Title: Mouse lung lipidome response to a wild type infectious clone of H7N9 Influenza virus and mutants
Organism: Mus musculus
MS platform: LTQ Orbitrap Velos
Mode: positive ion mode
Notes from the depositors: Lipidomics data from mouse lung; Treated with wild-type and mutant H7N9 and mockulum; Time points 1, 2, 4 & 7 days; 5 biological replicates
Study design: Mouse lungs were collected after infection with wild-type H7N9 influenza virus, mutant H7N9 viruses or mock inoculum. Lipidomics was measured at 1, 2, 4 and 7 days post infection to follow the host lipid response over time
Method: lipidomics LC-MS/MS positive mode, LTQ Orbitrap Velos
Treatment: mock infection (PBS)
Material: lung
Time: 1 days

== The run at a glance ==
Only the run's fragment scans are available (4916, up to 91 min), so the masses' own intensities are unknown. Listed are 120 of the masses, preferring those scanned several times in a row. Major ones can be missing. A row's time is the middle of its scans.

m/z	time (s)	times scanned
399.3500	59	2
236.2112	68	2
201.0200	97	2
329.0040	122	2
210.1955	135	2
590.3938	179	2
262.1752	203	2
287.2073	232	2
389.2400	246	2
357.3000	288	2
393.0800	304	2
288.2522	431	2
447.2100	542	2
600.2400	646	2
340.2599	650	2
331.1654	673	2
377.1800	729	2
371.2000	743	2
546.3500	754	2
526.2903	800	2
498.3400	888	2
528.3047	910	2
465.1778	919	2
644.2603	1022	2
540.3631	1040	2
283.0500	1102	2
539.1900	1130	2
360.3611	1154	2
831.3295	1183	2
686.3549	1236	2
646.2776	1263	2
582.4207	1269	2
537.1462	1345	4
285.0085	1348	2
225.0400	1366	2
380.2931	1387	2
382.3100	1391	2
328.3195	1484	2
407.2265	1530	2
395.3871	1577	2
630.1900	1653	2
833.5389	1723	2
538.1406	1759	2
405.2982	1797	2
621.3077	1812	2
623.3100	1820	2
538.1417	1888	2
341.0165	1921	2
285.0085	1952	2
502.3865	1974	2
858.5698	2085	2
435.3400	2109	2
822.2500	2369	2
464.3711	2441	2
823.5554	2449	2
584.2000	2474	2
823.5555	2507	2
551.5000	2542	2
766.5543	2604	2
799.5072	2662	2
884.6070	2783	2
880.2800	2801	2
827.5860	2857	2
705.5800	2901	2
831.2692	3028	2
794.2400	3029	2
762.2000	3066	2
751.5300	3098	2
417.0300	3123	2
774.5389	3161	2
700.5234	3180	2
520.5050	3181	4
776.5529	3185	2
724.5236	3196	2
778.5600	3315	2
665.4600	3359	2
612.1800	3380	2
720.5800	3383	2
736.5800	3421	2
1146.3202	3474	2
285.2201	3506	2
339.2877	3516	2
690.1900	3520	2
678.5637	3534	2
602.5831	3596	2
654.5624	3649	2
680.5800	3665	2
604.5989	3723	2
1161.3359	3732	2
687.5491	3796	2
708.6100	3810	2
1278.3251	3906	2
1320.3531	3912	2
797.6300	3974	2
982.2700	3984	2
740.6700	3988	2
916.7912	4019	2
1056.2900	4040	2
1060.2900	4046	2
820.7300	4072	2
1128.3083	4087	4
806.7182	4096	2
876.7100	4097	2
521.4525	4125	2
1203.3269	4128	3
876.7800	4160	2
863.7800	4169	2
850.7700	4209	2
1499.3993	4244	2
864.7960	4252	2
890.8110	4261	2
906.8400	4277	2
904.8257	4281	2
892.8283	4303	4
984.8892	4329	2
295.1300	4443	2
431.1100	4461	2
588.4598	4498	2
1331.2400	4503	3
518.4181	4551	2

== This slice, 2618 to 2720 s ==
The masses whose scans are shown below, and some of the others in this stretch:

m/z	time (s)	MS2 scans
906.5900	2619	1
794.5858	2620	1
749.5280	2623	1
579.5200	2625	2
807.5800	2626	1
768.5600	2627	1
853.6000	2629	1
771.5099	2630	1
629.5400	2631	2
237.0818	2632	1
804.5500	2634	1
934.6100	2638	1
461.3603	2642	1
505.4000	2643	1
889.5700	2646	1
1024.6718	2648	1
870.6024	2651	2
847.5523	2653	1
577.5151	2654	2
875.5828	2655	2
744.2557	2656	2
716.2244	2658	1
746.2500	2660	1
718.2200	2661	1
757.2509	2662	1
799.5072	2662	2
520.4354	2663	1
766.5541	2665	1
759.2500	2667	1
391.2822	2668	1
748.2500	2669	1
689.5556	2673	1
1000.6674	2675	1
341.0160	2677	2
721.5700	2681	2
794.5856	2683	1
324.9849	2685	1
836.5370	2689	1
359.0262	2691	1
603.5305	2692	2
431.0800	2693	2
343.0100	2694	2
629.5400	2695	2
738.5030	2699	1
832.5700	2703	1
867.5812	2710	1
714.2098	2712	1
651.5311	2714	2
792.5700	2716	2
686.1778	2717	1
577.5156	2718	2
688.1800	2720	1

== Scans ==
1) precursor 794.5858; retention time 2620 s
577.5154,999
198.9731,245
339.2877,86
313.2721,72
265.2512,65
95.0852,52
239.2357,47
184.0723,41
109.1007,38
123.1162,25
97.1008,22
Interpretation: Ion formula probably C42H85NO10P+.
Peak assignments: 577.5154 C37H69O4+; 339.2877 C21H39O3+; 313.2721 C19H37O3+; 265.2512 C18H33O+; 239.2357 C16H31O+; 184.0723 C5H15NO4P+; 95.0852 C7H11+

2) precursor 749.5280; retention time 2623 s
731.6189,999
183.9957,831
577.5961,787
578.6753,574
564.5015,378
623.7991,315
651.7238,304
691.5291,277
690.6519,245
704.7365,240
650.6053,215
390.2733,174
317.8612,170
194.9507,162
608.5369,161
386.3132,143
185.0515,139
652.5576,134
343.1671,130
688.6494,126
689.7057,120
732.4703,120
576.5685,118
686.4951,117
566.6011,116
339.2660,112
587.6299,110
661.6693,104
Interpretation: Ion formula probably C40H78O10P+. A better scan would help confirm this. Some main peaks are unassigned, so the spectrum may be mixed.

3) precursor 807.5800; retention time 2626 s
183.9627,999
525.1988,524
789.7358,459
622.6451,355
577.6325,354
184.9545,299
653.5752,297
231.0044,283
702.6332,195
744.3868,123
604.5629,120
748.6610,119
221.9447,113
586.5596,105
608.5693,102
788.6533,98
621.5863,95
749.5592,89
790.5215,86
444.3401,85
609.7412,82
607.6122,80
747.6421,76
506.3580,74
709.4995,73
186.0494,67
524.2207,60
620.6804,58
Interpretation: Probably PC 34:2;O2, C42H80NO10P, as [M+NH4]+. A better scan would help confirm this. Estimated probability 0.74.
Peak assignments: 709.4995 C37H74O10P+ (C5H10N2 lost); 653.5752 C39H78N2O3P+; 622.6451 C41H84NO2+; 607.6122 C39H79N2O2+; 604.5629 C39H74NO3+; 506.3580 C26H53NO6P+; 231.0044 C8H8O6P+; 183.9627 C2H3NO7P+

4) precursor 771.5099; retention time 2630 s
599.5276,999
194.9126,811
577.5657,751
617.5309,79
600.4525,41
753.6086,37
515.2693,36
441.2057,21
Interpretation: Ion formula probably C40H77NaO10P+. Another ion of the same compound would help confirm this. Some main peaks are unassigned, so the spectrum may be mixed.

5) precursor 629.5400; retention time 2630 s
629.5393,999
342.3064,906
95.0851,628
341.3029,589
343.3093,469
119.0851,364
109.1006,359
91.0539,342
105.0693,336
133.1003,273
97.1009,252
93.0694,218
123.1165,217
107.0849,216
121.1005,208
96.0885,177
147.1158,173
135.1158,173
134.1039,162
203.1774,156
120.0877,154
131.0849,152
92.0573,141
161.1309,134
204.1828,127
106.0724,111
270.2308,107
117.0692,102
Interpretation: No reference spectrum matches. No confident formula. Fragments with one fitting formula: 147.1158 C11H15+, 135.1158 C10H15+, 133.1003 C10H13+, 131.0849 C10H11+, 123.1165 C9H15+, 121.1005 C9H13+, 119.0851 C9H11+, 117.0692 C9H9+, 109.1006 C8H13+, 107.0849 C8H11+, 105.0693 C8H9+, 97.1009 C7H13+, 95.0851 C7H11+, 93.0694 C7H9+, 91.0539 C7H7+.

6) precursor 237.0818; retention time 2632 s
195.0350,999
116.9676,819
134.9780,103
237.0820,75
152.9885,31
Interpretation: Likely inorganic or metal-containing ion. Estimated probability 0.93.

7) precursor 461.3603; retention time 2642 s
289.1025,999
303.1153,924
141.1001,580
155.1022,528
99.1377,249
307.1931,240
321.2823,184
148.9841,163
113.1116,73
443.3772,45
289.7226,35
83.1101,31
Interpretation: Ion formula probably C29H49O4+. A better scan would help confirm this. Some main peaks are unassigned, so the spectrum may be mixed.

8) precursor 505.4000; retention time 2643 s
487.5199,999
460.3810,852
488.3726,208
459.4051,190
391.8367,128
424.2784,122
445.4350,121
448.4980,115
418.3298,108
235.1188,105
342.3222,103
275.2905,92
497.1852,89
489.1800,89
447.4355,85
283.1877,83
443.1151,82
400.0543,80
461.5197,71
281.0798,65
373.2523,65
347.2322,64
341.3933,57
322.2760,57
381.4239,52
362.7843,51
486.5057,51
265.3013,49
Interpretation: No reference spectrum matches. No confident formula. Mass differences fit NH3 to 488.3726, CH3NO to 460.3810.

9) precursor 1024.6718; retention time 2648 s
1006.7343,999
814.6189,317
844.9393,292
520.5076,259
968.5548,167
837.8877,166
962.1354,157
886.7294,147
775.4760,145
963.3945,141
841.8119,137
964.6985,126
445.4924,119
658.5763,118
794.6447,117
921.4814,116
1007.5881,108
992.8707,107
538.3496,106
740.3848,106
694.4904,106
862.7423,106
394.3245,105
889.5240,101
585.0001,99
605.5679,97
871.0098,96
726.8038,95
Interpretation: Ion formula probably C52H98NO18+. Some main peaks are unassigned, so the spectrum may be mixed.

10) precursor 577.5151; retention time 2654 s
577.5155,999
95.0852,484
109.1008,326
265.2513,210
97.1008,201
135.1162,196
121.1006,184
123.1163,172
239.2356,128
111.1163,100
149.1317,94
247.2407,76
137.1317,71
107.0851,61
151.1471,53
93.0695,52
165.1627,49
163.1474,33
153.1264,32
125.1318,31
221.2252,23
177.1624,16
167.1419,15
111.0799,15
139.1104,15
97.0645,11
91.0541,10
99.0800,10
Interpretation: Ion formula C37H69O4+; adduct and structure open. Estimated probability 1.00. Class: Glycerolipids.
Peak assignments: 577.5155 C37H69O4+ precursor; 265.2513 C18H33O+; 247.2407 C18H31+; 239.2356 C16H31O+; 221.2252 C16H29+; 165.1627 C12H21+; 163.1474 C12H19+; 153.1264 C10H17O+; 151.1471 C11H19+; 149.1317 C11H17+; 137.1317 C10H17+; 135.1162 C10H15+; 125.1318 C9H17+; 123.1163 C9H15+; 121.1006 C9H13+; 111.1163 C8H15+; 109.1008 C8H13+; 107.0851 C8H11+; 97.1008 C7H13+; 95.0852 C7H11+; 93.0695 C7H9+

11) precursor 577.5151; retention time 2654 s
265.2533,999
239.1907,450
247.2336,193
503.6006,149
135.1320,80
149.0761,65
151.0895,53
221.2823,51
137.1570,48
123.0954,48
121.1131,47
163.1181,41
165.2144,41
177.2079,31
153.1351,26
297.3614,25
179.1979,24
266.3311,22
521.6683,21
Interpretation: Ion formula probably C37H69O4+. A better scan would help confirm this.

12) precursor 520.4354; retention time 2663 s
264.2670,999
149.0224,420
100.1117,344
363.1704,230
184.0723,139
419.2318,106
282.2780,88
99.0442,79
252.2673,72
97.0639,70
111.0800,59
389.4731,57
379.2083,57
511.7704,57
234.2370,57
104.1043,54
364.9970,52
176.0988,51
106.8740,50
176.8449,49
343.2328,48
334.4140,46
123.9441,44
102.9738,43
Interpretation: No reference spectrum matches. Tentative formulas, best first: C29H62NO4S+ 0.10. Fragments with one fitting formula: 111.0800 C7H11O+, 100.1117 C6H14N+, 99.0442 C5H7O2+.

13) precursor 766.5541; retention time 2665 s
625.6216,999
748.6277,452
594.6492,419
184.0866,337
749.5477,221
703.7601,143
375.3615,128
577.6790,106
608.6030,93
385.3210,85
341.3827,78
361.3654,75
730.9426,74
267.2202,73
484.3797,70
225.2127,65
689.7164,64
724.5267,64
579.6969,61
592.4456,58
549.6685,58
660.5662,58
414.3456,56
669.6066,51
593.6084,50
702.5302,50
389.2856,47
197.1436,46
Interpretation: Ion formula probably C40H81NO10P+. A better scan would help confirm this. Some main peaks are unassigned, so the spectrum may be mixed.

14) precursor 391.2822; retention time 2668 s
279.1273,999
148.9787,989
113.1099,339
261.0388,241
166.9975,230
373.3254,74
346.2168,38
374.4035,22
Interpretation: Ion formula probably C24H39O4+. A better scan would help confirm this. Some main peaks are unassigned, so the spectrum may be mixed.

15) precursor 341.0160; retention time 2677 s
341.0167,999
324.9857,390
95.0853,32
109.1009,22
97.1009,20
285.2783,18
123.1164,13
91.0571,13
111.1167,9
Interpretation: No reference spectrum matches. Tentative formulas, best first: C10H15O9P2+ 0.29. Fragments with one fitting formula: 109.1009 C8H13+, 97.1009 C7H13+, 95.0853 C7H11+.

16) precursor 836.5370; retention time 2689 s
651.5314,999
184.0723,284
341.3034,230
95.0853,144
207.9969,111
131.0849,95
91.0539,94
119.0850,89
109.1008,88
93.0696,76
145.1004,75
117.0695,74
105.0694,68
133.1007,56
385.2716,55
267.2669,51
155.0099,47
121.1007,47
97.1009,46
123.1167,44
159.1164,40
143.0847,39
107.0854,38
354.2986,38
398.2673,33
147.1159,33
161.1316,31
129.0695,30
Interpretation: phosphatidylserine; PS 40:6; C46H78NO10P; [M+H]+.
Peak assignments: 341.3034 C21H41O3+; 267.2669 C18H35O+; 155.0099 C3H8O5P+; 145.1004 C11H13+; 133.1007 C10H13+; 131.0849 C10H11+; 123.1167 C9H15+; 121.1007 C9H13+; 119.0850 C9H11+; 117.0695 C9H9+; 109.1008 C8H13+; 105.0694 C8H9+; 97.1009 C7H13+; 95.0853 C7H11+; 93.0696 C7H9+; 91.0539 C7H7+

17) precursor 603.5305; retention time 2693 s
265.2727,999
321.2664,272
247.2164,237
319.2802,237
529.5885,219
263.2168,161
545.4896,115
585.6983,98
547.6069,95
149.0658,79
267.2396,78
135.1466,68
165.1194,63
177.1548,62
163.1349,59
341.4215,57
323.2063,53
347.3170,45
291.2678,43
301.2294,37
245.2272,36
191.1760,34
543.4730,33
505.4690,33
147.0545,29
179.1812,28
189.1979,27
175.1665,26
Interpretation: Ion formula probably C39H71O4+. Some main peaks are unassigned, so the spectrum may be mixed.

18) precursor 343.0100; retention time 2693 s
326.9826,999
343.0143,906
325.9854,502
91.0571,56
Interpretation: Likely inorganic or metal-containing ion. Estimated probability 0.80.

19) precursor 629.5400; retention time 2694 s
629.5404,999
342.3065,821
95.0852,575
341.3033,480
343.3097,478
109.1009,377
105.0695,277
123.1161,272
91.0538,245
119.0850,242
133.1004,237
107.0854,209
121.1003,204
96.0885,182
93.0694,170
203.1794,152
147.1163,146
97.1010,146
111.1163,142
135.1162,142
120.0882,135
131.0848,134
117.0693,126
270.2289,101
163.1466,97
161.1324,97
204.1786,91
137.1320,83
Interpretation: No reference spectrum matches. No confident formula. Fragments with one fitting formula: 161.1324 C12H17+, 147.1163 C11H15+, 137.1320 C10H17+, 135.1162 C10H15+, 133.1004 C10H13+, 131.0848 C10H11+, 123.1161 C9H15+, 121.1003 C9H13+, 119.0850 C9H11+, 117.0693 C9H9+, 111.1163 C8H15+, 109.1009 C8H13+, 107.0854 C8H11+, 105.0695 C8H9+, 97.1010 C7H13+, 95.0852 C7H11+, 93.0694 C7H9+, 91.0538 C7H7+.

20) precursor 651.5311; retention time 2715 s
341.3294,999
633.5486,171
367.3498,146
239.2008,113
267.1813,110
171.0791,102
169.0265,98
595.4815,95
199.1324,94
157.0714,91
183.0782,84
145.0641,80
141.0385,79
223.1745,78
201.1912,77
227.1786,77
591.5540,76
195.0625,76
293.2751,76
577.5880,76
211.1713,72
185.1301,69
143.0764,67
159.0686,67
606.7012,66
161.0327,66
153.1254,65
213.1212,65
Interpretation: Ion formula C43H71O4+; adduct and structure open. A better scan would help confirm this. Some main peaks are unassigned, so the spectrum may be mixed.

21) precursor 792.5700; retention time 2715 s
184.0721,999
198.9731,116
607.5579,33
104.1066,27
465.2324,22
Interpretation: C42H83NO10P+; most likely C42H82NO10P as [M+H]+. No structure assigned. Estimated probability 0.79. Class: Glycerophospholipids.
Peak assignments: 184.0721 C5H15NO4P+

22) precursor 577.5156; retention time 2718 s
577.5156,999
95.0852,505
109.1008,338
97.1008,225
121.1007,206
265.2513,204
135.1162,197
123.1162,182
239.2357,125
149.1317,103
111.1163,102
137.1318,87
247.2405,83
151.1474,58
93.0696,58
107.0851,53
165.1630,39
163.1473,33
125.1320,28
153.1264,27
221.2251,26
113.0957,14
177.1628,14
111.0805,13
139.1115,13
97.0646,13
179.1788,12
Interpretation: Ion formula C37H69O4+; adduct and structure open. Estimated probability 1.00. Class: Glycerolipids.
Peak assignments: 577.5156 C37H69O4+ precursor; 265.2513 C18H33O+; 247.2405 C18H31+; 239.2357 C16H31O+; 221.2251 C16H29+; 165.1630 C12H21+; 163.1473 C12H19+; 153.1264 C10H17O+; 151.1474 C11H19+; 149.1317 C11H17+; 137.1318 C10H17+; 135.1162 C10H15+; 125.1320 C9H17+; 123.1162 C9H15+; 121.1007 C9H13+; 111.1163 C8H15+; 109.1008 C8H13+; 107.0851 C8H11+; 97.1008 C7H13+; 95.0852 C7H11+; 93.0696 C7H9+

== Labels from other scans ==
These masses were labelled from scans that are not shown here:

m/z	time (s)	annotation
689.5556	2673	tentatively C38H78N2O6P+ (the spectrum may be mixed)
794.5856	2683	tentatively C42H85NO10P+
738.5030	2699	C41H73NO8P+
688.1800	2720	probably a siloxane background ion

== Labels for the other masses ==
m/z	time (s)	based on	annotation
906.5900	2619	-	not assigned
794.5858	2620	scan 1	tentatively C42H85NO10P+
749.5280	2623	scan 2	tentatively C40H78O10P+ (the spectrum may be mixed)
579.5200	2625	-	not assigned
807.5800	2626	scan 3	likely PC 34:2;O2, C42H80NO10P [M+NH4]+
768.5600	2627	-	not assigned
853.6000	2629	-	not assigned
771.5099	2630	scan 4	tentatively C40H77NaO10P+ (the spectrum may be mixed)
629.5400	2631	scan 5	not assigned
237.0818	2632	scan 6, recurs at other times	probably an inorganic or metal-containing ion (perhaps background, or a peak's tail)
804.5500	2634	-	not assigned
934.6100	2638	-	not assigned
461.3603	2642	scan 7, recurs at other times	tentatively C29H49O4+ (the spectrum may be mixed) (perhaps background, or a peak's tail)
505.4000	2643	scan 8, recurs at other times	not assigned (perhaps background, or a peak's tail)
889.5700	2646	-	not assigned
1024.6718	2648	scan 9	tentatively C52H98NO18+ (the spectrum may be mixed)
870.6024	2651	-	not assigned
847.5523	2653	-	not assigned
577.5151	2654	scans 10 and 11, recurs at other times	C37H69O4+ (perhaps background, or a peak's tail)
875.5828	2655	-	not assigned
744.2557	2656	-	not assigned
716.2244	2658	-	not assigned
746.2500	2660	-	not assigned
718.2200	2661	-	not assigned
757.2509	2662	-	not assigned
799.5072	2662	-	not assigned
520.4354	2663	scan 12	not assigned
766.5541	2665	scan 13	tentatively C40H81NO10P+ (the spectrum may be mixed)
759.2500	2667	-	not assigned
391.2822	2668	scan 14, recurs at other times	tentatively C24H39O4+ (the spectrum may be mixed) (perhaps background, or a peak's tail)
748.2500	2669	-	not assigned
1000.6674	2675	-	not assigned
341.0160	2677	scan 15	not assigned
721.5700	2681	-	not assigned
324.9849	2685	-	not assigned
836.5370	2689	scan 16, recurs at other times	PS 40:6, C46H78NO10P [M+H]+ (perhaps background, or a peak's tail)
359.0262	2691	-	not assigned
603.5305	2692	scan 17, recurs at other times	tentatively C39H71O4+ (the spectrum may be mixed) (perhaps background, or a peak's tail)
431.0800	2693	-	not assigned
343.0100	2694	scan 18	probably an inorganic or metal-containing ion
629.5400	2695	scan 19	not assigned
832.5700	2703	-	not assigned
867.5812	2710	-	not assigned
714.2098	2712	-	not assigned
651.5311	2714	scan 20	probably C43H71O4+ (the spectrum may be mixed)
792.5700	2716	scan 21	probably C42H82NO10P [M+H]+
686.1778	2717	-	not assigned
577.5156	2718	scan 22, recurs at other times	C37H69O4+ (perhaps background, or a peak's tail)